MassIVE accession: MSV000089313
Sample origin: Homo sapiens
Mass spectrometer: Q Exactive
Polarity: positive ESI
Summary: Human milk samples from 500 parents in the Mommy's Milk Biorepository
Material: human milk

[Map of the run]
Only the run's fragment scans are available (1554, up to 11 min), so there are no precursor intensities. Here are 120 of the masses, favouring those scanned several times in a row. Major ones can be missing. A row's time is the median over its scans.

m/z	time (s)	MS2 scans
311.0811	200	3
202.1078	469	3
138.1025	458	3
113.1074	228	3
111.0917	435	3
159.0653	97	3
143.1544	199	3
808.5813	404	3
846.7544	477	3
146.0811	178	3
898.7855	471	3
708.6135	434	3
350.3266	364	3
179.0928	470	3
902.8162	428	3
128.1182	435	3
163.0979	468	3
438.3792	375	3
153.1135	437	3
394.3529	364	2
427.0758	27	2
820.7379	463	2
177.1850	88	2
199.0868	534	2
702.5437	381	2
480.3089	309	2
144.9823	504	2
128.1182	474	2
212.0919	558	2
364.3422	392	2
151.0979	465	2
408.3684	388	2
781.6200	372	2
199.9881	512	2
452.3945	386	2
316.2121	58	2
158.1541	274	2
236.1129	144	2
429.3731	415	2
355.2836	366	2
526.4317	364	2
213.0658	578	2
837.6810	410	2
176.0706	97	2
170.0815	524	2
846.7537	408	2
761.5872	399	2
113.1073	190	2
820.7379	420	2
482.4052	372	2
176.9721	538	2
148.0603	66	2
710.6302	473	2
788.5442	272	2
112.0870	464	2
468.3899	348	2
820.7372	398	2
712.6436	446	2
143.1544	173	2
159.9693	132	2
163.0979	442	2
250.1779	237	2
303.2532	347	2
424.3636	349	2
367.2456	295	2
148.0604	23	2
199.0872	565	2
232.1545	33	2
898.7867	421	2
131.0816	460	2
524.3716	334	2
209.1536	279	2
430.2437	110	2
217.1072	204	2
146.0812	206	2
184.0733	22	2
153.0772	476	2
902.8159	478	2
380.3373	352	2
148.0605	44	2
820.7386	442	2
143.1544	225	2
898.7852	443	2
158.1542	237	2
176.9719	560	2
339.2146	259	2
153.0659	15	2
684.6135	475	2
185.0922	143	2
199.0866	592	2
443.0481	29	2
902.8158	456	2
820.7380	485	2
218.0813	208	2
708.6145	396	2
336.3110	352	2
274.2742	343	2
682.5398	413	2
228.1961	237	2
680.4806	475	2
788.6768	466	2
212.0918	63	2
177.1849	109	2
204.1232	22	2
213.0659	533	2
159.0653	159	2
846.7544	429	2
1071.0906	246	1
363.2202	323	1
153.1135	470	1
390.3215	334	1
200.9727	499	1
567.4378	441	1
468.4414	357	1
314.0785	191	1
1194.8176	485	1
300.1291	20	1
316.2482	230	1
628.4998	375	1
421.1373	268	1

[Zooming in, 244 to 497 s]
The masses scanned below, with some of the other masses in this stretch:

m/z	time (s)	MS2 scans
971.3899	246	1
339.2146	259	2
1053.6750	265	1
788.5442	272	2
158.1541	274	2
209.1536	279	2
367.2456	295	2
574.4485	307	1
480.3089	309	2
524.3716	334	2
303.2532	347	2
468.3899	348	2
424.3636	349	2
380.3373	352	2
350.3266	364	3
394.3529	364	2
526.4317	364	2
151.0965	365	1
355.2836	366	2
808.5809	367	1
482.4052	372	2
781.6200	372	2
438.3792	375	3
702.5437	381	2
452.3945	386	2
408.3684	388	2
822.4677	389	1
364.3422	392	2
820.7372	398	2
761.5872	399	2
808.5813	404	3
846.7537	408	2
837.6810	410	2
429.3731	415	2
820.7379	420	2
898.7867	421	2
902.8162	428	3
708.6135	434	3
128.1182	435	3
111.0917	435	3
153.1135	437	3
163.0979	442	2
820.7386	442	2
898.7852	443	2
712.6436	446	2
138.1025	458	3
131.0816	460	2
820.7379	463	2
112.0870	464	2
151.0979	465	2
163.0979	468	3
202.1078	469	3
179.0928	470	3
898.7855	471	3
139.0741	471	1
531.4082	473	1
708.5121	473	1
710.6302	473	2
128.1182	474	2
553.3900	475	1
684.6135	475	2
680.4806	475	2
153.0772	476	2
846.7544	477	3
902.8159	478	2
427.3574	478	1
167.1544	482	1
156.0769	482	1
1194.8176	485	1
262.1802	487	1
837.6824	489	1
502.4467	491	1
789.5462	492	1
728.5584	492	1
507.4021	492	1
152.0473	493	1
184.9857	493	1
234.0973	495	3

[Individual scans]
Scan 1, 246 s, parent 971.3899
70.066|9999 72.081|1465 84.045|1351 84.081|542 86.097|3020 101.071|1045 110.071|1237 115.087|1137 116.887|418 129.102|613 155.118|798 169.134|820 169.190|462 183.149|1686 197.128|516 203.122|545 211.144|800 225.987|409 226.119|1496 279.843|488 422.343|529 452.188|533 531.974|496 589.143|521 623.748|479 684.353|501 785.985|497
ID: Low-mass fragments fit 169.134 C9H17N2O+, 155.118 C8H15N2O+, 129.102 C6H13N2O+, 115.087 C5H11N2O+, 110.071 C5H8N3+, 101.071 C4H9N2O+, 86.097 C5H12N+, 84.081 C5H10N+, 84.045 C4H6NO+, 72.081 C4H10N+, 70.066 C4H8N+. Commonly read as 86.097 (leucine or isoleucine immonium), 70.066 (proline immonium), though other structures fit.

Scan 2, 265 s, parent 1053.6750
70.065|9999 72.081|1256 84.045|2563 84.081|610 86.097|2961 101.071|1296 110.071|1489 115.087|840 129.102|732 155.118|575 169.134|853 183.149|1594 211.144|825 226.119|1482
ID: Low-mass fragments fit 169.134 C9H17N2O+, 155.118 C8H15N2O+, 129.102 C6H13N2O+, 115.087 C5H11N2O+, 110.071 C5H8N3+, 101.071 C4H9N2O+, 86.097 C5H12N+, 84.081 C5H10N+, 84.045 C4H6NO+, 72.081 C4H10N+, 70.065 C4H8N+. Commonly read as 86.097 (leucine or isoleucine immonium), 84.045 (glutamate or glutamine fragment), 70.065 (proline immonium), though other structures fit.

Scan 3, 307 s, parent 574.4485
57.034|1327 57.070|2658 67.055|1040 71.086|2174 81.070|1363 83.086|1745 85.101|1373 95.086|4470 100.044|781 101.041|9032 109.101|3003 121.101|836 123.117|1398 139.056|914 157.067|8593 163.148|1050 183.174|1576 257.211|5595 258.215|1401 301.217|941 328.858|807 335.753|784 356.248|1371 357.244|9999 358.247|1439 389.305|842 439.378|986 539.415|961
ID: Low-mass fragments fit 163.148 C12H19+, 123.117 C9H15+, 121.101 C9H13+, 109.101 C8H13+, 95.086 C7H11+, 85.101 C6H13+, 83.086 C6H11+, 81.070 C6H9+, 71.086 C5H11+, 67.055 C5H7+, 57.070 C4H9+, 57.034 C3H5O+.

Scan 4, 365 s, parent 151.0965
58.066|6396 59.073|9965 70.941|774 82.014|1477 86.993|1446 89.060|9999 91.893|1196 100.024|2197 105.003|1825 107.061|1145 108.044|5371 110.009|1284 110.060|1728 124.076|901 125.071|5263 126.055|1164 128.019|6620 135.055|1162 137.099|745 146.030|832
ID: Tentatively Triethylene glycol, OCCOCCOCCO (C6H14O4, [M+H]+). Some main peaks are unassigned, so the spectrum may be mixed.

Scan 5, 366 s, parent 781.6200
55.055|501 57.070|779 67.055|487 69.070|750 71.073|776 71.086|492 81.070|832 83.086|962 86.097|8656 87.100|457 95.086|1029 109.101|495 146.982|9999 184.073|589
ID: Probably SM 38:1;O2, C43H87N2O6P, as [M+Na]+. This ion alone may not settle the call. Confidence 0.77.
Peak assignments:
55.055: C4H7+
57.070: C4H9+
67.055: C5H7+
69.070: C5H9+
71.086: C5H11+
81.070: C6H9+
83.086: C6H11+
86.097: C5H12N+
95.086: C7H11+
109.101: C8H13+
146.982: C2H5NaO4P+

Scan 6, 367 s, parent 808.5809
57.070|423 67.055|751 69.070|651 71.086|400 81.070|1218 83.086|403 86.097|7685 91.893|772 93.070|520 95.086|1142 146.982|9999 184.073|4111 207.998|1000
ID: Ion formula probably C44H84NNaO8P+. Confidence 0.52.
Peak assignments:
57.070: C4H9+
67.055: C5H7+
69.070: C5H9+
71.086: C5H11+
81.070: C6H9+
83.086: C6H11+
86.097: C5H12N+
93.070: C7H9+
95.086: C7H11+
146.982: C2H5NaO4P+
207.998: C3H8NNaO6P+

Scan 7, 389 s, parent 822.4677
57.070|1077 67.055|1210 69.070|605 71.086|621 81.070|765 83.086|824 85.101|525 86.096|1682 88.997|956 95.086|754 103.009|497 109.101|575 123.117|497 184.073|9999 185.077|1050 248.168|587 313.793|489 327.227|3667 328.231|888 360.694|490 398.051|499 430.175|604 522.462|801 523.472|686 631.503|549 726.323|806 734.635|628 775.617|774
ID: Low-mass fragments fit 109.101 C8H13+, 95.086 C7H11+, 86.096 C5H12N+, 85.101 C6H13+, 83.086 C6H11+, 81.070 C6H9+, 71.086 C5H11+, 69.070 C5H9+, 67.055 C5H7+, 57.070 C4H9+.

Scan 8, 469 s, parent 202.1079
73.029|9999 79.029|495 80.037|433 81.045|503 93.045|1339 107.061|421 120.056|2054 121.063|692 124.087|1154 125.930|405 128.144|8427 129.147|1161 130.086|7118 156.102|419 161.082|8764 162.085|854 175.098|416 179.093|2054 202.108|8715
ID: The ion is C9H16NO4+. A better scan would help confirm this.

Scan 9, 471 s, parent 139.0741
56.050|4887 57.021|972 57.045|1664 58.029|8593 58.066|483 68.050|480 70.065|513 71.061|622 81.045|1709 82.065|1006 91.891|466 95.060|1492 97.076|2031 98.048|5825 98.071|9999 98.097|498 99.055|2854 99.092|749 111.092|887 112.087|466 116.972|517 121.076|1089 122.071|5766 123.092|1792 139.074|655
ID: Low-mass fragments fit 122.071 C6H8N3+, 99.055 C4H7N2O+, 98.071 C4H8N3+, 97.076 C5H9N2+, 95.060 C5H7N2+, 82.065 C5H8N+, 81.045 C4H5N2+, 71.061 C3H7N2+, 70.065 C4H8N+.

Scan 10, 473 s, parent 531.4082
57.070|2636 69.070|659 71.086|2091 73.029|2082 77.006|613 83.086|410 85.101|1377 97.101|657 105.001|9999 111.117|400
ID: [M+H]+ of C30H58O5S; probably CCCCCCCCCCCCOC(=O)CCSCCC(=O)OCCCCCCC(O)CCCCC or a near isomer. Confidence 0.87. Class: Carboxylic acids and derivatives.
Peak assignments:
57.070: C4H9+
69.070: C5H9+
71.086: C5H11+
73.029: C3H5O2+
77.006: C2H5OS+
83.086: C6H11+
85.101: C6H13+
97.101: C7H13+
105.001: C3H5O2S+
111.117: C8H15+

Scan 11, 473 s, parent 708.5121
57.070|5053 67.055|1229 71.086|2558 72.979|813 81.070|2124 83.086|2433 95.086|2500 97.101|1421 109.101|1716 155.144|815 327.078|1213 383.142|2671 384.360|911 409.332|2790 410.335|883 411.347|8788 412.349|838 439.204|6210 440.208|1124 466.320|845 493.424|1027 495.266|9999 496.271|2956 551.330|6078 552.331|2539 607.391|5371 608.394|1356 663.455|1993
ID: Ion formula probably C49H67NNaO+. Confidence 0.55.
Peak assignments:
57.070: C4H9+
67.055: C5H7+
71.086: C5H11+
81.070: C6H9+
83.086: C6H11+
95.086: C7H11+
97.101: C7H13+
109.101: C8H13+
155.144: C10H19O+
327.078: C23H12NaO+
383.142: C27H20NaO+
384.360: C25H47NNa+
409.332: C26H44NNaO+•
411.347: C26H46NNaO+•
439.204: C31H28NaO+
495.266: C35H36NaO+
551.330: C39H44NaO+
607.391: C43H52NaO+
663.455: C47H60NaO+ loss of C2H7N

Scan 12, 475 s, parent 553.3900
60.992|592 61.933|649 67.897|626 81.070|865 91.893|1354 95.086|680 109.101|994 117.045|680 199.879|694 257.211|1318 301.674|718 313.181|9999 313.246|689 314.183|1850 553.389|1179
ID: Elutes with scan 10, and the two masses fit one molecule, C30H58O5S, as [M+H]+ there and [M+Na]+ here. So this ion is probably C30H58NaO5S+.
Peak assignments:
60.992: CHO3+
81.070: C6H9+
95.086: C7H11+
109.101: C8H13+
257.211: C15H29O3+
313.181: C15H30NaO3S+
553.389: C30H58NaO5S+ (precursor)
Candidates for C30H58O5S [M+Na]+, with the chance of each:
Didodecyl 3,3'-sulphinylbispropionate, CCCCCCCCCCCCOC(=O)CC[S+]([O-])CCC(=O)OCCCCCCCCCCCC: 37%
something else: 63%

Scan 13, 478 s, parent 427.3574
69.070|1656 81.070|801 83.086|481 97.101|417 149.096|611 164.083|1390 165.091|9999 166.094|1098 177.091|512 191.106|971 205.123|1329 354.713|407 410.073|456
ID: C29H47O2+; most likely C29H46O2 as [M+H]+. No structure assigned. Confidence 0.80. Class: Prenol lipids.
Peak assignments:
69.070: C5H9+
81.070: C6H9+
83.086: C6H11+
97.101: C7H13+
149.096: C10H13O+
164.083: C10H12O2+•
165.091: C10H13O2+
177.091: C11H13O2+
191.106: C12H15O2+
205.123: C13H17O2+
Candidates for C29H46O2 [M+H]+, with the chance of each:
CC(C)=CCCC(C)=CCCC(C)CCCC1(C)CCc2c(C)c(O)c(C)c(C)c2O1: 49%
something else: 51%

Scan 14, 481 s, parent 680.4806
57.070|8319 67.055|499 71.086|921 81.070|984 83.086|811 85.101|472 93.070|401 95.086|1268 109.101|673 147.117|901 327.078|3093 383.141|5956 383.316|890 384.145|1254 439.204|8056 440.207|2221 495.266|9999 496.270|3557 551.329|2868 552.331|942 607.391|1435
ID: C42H67NO4P+; most likely C42H63O4P as [M+NH4]+. No structure assigned. Confidence 0.96.
Peak assignments:
57.070: C4H9+
67.055: C5H7+
71.086: C5H11+
81.070: C6H9+
83.086: C6H11+
85.101: C6H13+
93.070: C7H9+
95.086: C7H11+
109.101: C8H13+
147.117: C11H15+
327.078: C18H16O4P+
383.141: C22H24O4P+
439.204: C26H32O4P+
495.266: C30H40O4P+
551.329: C34H48O4P+
607.391: C38H56O4P+ loss of C4H11N

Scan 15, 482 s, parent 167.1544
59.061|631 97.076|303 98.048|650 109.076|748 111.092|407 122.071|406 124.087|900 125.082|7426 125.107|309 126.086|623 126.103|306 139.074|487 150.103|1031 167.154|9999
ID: Ion formula probably C10H19N2+. This ion alone may not settle the call.

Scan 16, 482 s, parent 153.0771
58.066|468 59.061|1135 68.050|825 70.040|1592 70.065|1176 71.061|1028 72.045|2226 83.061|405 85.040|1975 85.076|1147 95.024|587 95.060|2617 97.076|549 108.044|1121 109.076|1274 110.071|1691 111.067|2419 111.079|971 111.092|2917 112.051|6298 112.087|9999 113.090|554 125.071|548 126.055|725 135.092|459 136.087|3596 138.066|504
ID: Ion formula probably C6H9N4O+. Confidence 0.85.
Peak assignments:
58.066: C3H8N+ loss of C3HN3O
59.061: C2H7N2+ loss of C4H2N2O
68.050: C4H6N+ loss of C2H3N3O
70.065: C4H8N+ loss of C2HN3O
71.061: C3H7N2+ loss of C3H2N2O
72.045: C3H6NO+ loss of C3H3N3
83.061: C4H7N2+ loss of C2H2N2O
85.040: C3H5N2O+ loss of C3H4N2
85.076: C4H9N2+ loss of C2N2O
95.024: C4H3N2O+ loss of C2H6N2
95.060: C5H7N2+ loss of CH2N2O
97.076: C5H9N2+ loss of CN2O
110.071: C5H8N3+ loss of HNCO
111.067: C4H7N4+ loss of C2H2O
112.051: C4H6N3O+ loss of C2H3N

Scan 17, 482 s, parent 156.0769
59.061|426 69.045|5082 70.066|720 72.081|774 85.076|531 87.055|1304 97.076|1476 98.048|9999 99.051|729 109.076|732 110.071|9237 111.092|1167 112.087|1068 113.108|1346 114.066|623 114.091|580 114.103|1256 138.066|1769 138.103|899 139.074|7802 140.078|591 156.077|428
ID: Likely histidine, NC(Cc1c[nH]cn1)C(=O)O (C6H9N3O2, [M+H]+). Confidence 0.77.
Peak assignments:
59.061: C2H7N2+ loss of C4H3NO2
69.045: C3H5N2+ loss of C3H5NO2
70.066: C4H8N+ loss of C2H2N2O2
72.081: C4H10N+ loss of C2N2O2
85.076: C4H9N2+ loss of C2HNO2
87.055: C3H7N2O+ loss of C3H3NO
97.076: C5H9N2+ loss of CHNO2
110.071: C5H8N3+ histidine immonium
112.087: C5H10N3+ loss of CO2
114.066: C4H8N3O+ loss of C2H2O
138.066: C6H8N3O+ loss of H2O
139.074: C6H9N3O+•
156.077: C6H10N3O2+ (precursor)
Candidates for C6H9N3O2 [M+H]+, with the chance of each:
histidine, NC(Cc1c[nH]cn1)C(=O)O: 77%
something else: 23%

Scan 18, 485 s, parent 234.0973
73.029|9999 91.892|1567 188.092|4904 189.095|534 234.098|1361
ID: The ion is C9H16NO6+. A better scan would help confirm this. Confidence 0.97.
Peak assignments:
73.029: C3H5O2+
188.092: C8H14NO4+ loss of CH2O2
234.098: C9H16NO6+ (precursor)
Candidates for C9H15NO6 [M+H]+, with the chance of each:
2-[bis(2-formyloxyethyl)amino]ethyl formate, O=COCCN(CCOC=O)CCOC=O: 38%
3-[bis(2-formyloxyethyl)amino]propanoic acid, O=COCCN(CCOC=O)CCC(=O)O: 5%
3-[bis(2-carboxyethyl)amino]propanoic acid, O=C(O)CCN(CCC(=O)O)CCC(=O)O: 4%
something else: 53%

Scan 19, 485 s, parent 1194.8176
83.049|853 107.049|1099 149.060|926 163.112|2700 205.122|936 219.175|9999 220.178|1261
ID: [M+NH4]+ of C73H108O12; a weak lead is Antioxidant 1010, CC(C)(C)c1cc(CCC(=O)OCC(COC(=O)CCc2cc(C(C)(C)C)c(O)c(C(C)(C)C)c2)(COC(=O)CCc2cc(C(C)(C)C)c(O)c(C(C)(C)C)c2)COC(=O)CCc2cc(C(C)(C)C)c(O)c(C(C)(C)C)c2)cc(C(C)(C)C)c1O or something close to it. Confidence 0.68.
Peak assignments:
83.049: C5H7O+
107.049: C7H7O+
149.060: C9H9O2+
163.112: C11H15O+
205.122: C13H17O2+
219.175: C15H23O+
Candidates for C73H108O12 [M+NH4]+, with the chance of each:
Antioxidant 1010, CC(C)(C)c1cc(CCC(=O)OCC(COC(=O)CCc2cc(C(C)(C)C)c(O)c(C(C)(C)C)c2)(COC(=O)CCc2cc(C(C)(C)C)c(O)c(C(C)(C)C)c2)COC(=O)CCc2cc(C(C)(C)C)c(O)c(C(C)(C)C)c2)cc(C(C)(C)C)c1O: 46%
something else: 54%

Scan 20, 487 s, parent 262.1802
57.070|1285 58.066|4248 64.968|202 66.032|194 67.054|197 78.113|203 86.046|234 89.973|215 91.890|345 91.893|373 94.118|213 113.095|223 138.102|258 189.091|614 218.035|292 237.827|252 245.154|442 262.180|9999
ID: The ion is C16H24NO2+. A better scan would help confirm this. Confidence 0.98.
Peak assignments:
57.070: C4H9+
58.066: C3H8N+
67.054: C5H7+
189.091: C12H13O2+ loss of C4H11N
245.154: C16H21O2+ loss of NH3
262.180: C16H24NO2+ (precursor)

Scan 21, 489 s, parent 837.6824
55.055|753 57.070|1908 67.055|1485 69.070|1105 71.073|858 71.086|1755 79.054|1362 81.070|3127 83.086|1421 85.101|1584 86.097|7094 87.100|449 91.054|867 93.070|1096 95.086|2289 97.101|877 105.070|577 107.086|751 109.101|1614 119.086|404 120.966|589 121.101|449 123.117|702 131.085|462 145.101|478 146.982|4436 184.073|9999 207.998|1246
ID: Low-mass fragments fit 123.117 C9H15+, 109.101 C8H13+, 107.086 C8H11+, 105.070 C8H9+, 97.101 C7H13+, 95.086 C7H11+, 93.070 C7H9+, 91.054 C7H7+, 86.097 C5H12N+, 85.101 C6H13+, 83.086 C6H11+, 81.070 C6H9+, 79.054 C6H7+, 71.086 C5H11+, 69.070 C5H9+, 67.055 C5H7+, 57.070 C4H9+, 55.055 C4H7+.

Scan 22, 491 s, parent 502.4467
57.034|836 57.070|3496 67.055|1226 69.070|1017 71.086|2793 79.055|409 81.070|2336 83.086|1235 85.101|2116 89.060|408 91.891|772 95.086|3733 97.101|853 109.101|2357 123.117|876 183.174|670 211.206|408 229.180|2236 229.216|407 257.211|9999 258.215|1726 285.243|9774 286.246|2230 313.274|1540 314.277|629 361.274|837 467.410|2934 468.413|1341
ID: The fragments point to diacylglycerol: DG 12:0_14:0, C29H56O5, [M+NH4]+. The spectrum gives chain length, not branching or attachment site.
Peak assignments:
57.034: C3H5O+
57.070: C4H9+
67.055: C5H7+
69.070: C5H9+
71.086: C5H11+
79.055: C6H7+
81.070: C6H9+
83.086: C6H11+
85.101: C6H13+
95.086: C7H11+
97.101: C7H13+
109.101: C8H13+
123.117: C9H15+
183.174: C12H23O+
211.206: C14H27O+
229.180: C13H25O3+
229.216: C14H29O2+
257.211: C15H29O3+
285.243: C17H33O3+
313.274: C19H37O3+
467.410: C29H55O4+ loss of H2O + NH3

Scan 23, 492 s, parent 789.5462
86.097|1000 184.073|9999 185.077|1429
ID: Probably PS 36:2, C42H78NO10P, as [M+H]+. The selected precursor is its M+1 isotope peak. Confidence 0.74.

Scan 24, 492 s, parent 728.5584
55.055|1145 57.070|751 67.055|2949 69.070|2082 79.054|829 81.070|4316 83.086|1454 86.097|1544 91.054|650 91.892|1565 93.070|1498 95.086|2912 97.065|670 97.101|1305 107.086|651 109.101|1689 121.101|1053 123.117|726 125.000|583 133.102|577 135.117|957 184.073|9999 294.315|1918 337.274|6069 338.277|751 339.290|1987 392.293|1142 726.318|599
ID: Ion formula probably C41H79NO7P+. Confidence 0.84.
Peak assignments:
55.055: C4H7+
57.070: C4H9+
67.055: C5H7+
69.070: C5H9+
79.054: C6H7+
81.070: C6H9+
83.086: C6H11+
86.097: C5H12N+
91.054: C7H7+
93.070: C7H9+
95.086: C7H11+
97.065: C6H9O+
97.101: C7H13+
107.086: C8H11+
109.101: C8H13+
121.101: C9H13+
123.117: C9H15+
125.000: C2H6O4P+
133.102: C10H13+
135.117: C10H15+
184.073: C5H15NO4P+
294.315: C20H40N+
337.274: C21H37O3+
339.290: C21H39O3+
392.293: C20H43NO4P+

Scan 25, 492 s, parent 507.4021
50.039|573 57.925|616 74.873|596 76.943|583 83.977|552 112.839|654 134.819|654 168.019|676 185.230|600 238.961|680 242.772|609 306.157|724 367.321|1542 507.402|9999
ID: Appears at about the same time as scan 22, and the two masses fit one molecule, C29H56O5, as [M+NH4]+ there and [M+Na]+ here. That would make the ion C29H56NaO5+.

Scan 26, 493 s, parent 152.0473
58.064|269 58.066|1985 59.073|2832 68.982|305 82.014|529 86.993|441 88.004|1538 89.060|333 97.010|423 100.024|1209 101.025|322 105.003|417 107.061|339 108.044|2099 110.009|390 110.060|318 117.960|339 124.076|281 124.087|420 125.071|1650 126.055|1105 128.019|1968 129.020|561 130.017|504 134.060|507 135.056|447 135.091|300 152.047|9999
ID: Ion formula probably C6H11KNO+. This ion alone may not settle the call.

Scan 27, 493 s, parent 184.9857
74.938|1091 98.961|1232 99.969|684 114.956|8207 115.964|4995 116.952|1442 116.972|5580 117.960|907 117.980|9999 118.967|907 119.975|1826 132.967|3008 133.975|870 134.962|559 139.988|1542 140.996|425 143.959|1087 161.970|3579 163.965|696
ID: Reads as inorganic or metal-containing ion. Confidence 0.80.

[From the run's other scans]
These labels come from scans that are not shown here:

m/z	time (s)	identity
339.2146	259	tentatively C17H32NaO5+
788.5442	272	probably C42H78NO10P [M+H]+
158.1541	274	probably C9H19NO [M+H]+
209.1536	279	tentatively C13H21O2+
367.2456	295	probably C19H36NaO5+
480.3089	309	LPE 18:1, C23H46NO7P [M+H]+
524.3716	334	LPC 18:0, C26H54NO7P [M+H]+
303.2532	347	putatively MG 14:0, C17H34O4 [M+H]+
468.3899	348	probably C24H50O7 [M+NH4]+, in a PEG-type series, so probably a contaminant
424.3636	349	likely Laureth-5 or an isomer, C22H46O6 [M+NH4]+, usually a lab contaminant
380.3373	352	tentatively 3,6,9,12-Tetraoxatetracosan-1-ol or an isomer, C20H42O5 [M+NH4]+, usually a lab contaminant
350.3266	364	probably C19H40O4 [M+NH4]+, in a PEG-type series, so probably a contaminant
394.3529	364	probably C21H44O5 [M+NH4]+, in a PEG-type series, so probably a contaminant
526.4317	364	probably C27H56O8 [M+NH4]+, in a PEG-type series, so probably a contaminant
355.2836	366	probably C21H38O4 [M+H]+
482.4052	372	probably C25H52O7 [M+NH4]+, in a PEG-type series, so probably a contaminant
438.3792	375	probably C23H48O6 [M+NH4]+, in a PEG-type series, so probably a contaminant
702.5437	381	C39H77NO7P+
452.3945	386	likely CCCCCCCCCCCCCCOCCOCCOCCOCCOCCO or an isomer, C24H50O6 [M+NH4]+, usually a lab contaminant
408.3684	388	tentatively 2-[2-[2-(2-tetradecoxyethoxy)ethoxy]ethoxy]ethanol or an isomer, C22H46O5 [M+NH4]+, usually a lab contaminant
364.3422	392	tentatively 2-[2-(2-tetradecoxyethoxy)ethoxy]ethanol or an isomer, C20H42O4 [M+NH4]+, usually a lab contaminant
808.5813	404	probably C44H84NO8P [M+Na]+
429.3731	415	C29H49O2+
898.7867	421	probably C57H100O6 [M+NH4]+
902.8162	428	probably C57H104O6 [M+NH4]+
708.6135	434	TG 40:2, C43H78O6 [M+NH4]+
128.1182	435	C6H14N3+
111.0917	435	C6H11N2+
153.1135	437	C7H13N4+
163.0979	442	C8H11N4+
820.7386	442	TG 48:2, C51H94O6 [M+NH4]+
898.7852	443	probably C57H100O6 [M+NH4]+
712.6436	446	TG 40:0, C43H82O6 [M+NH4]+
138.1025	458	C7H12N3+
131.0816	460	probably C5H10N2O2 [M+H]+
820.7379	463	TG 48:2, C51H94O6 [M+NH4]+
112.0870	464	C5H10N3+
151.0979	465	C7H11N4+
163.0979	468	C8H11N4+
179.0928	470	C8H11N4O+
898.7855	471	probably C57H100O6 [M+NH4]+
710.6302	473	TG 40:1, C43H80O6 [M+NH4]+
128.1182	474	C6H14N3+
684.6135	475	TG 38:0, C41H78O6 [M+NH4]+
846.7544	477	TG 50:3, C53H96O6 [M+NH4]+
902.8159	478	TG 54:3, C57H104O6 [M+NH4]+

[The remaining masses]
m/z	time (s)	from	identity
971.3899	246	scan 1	unassigned
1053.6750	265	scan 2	unassigned
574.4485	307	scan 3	unassigned
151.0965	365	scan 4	tentatively Triethylene glycol, C6H14O4 [M+H]+ (the spectrum may be mixed), usually a lab contaminant
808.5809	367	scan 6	tentatively C44H84NNaO8P+
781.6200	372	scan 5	likely SM 38:1;O2, C43H87N2O6P [M+Na]+
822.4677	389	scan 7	unassigned
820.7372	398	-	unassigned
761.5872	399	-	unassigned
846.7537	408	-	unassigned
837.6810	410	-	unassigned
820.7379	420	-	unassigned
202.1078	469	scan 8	probably C9H16NO4+
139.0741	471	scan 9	unassigned
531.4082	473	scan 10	likely CCCCCCCCCCCCOC(=O)CCSCCC(=O)OCCCCCCC(O)CCCCC or an isomer, C30H58O5S [M+H]+, usually a lab contaminant
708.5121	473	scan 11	tentatively C49H67NNaO+
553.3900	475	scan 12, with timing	probably [M+Na]+ of the molecule that gives 531.4082 (likely CCCCCCCCCCCCOC(=O)CCSCCC(=O)OCCCCCCC(O)CCCCC or an isomer), usually a lab contaminant
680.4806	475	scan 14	probably C42H63O4P [M+NH4]+
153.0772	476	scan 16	tentatively C6H9N4O+
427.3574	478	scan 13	probably C29H46O2 [M+H]+
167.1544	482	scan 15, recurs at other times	tentatively C10H19N2+ (perhaps background, or a peak's tail)
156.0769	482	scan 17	likely histidine, C6H9N3O2 [M+H]+
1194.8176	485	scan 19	tentatively Antioxidant 1010 or an isomer, C73H108O12 [M+NH4]+, usually a lab contaminant
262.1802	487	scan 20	probably C16H24NO2+
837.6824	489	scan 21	unassigned
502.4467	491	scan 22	DG 12:0_14:0, C29H56O5 [M+NH4]+
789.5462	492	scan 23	perhaps an isotope peak of C42H79NO10P+
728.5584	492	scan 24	tentatively C41H79NO7P+
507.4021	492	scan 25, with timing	probably [M+Na]+ of the molecule that gives 502.4467 (DG 12:0_14:0)
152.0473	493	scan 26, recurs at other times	tentatively C6H11KNO+ (perhaps background, or a peak's tail)
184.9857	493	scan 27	probably an inorganic or metal-containing ion
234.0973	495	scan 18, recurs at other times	probably C9H16NO6+ (perhaps background, or a peak's tail)

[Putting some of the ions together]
- At 473 s, 2 masses probably come from one molecule, likely CCCCCCCCCCCCOC(=O)CCSCCC(=O)OCCCCCCC(O)CCCCC or an isomer (C30H58O5S), usually a lab contaminant: 531.4082 [M+H]+ and 553.3900 [M+Na]+.
- At 491 s, 2 masses probably come from one molecule, DG 12:0_14:0 (C29H56O5): 502.4467 [M+NH4]+ and 507.4021 [M+Na]+.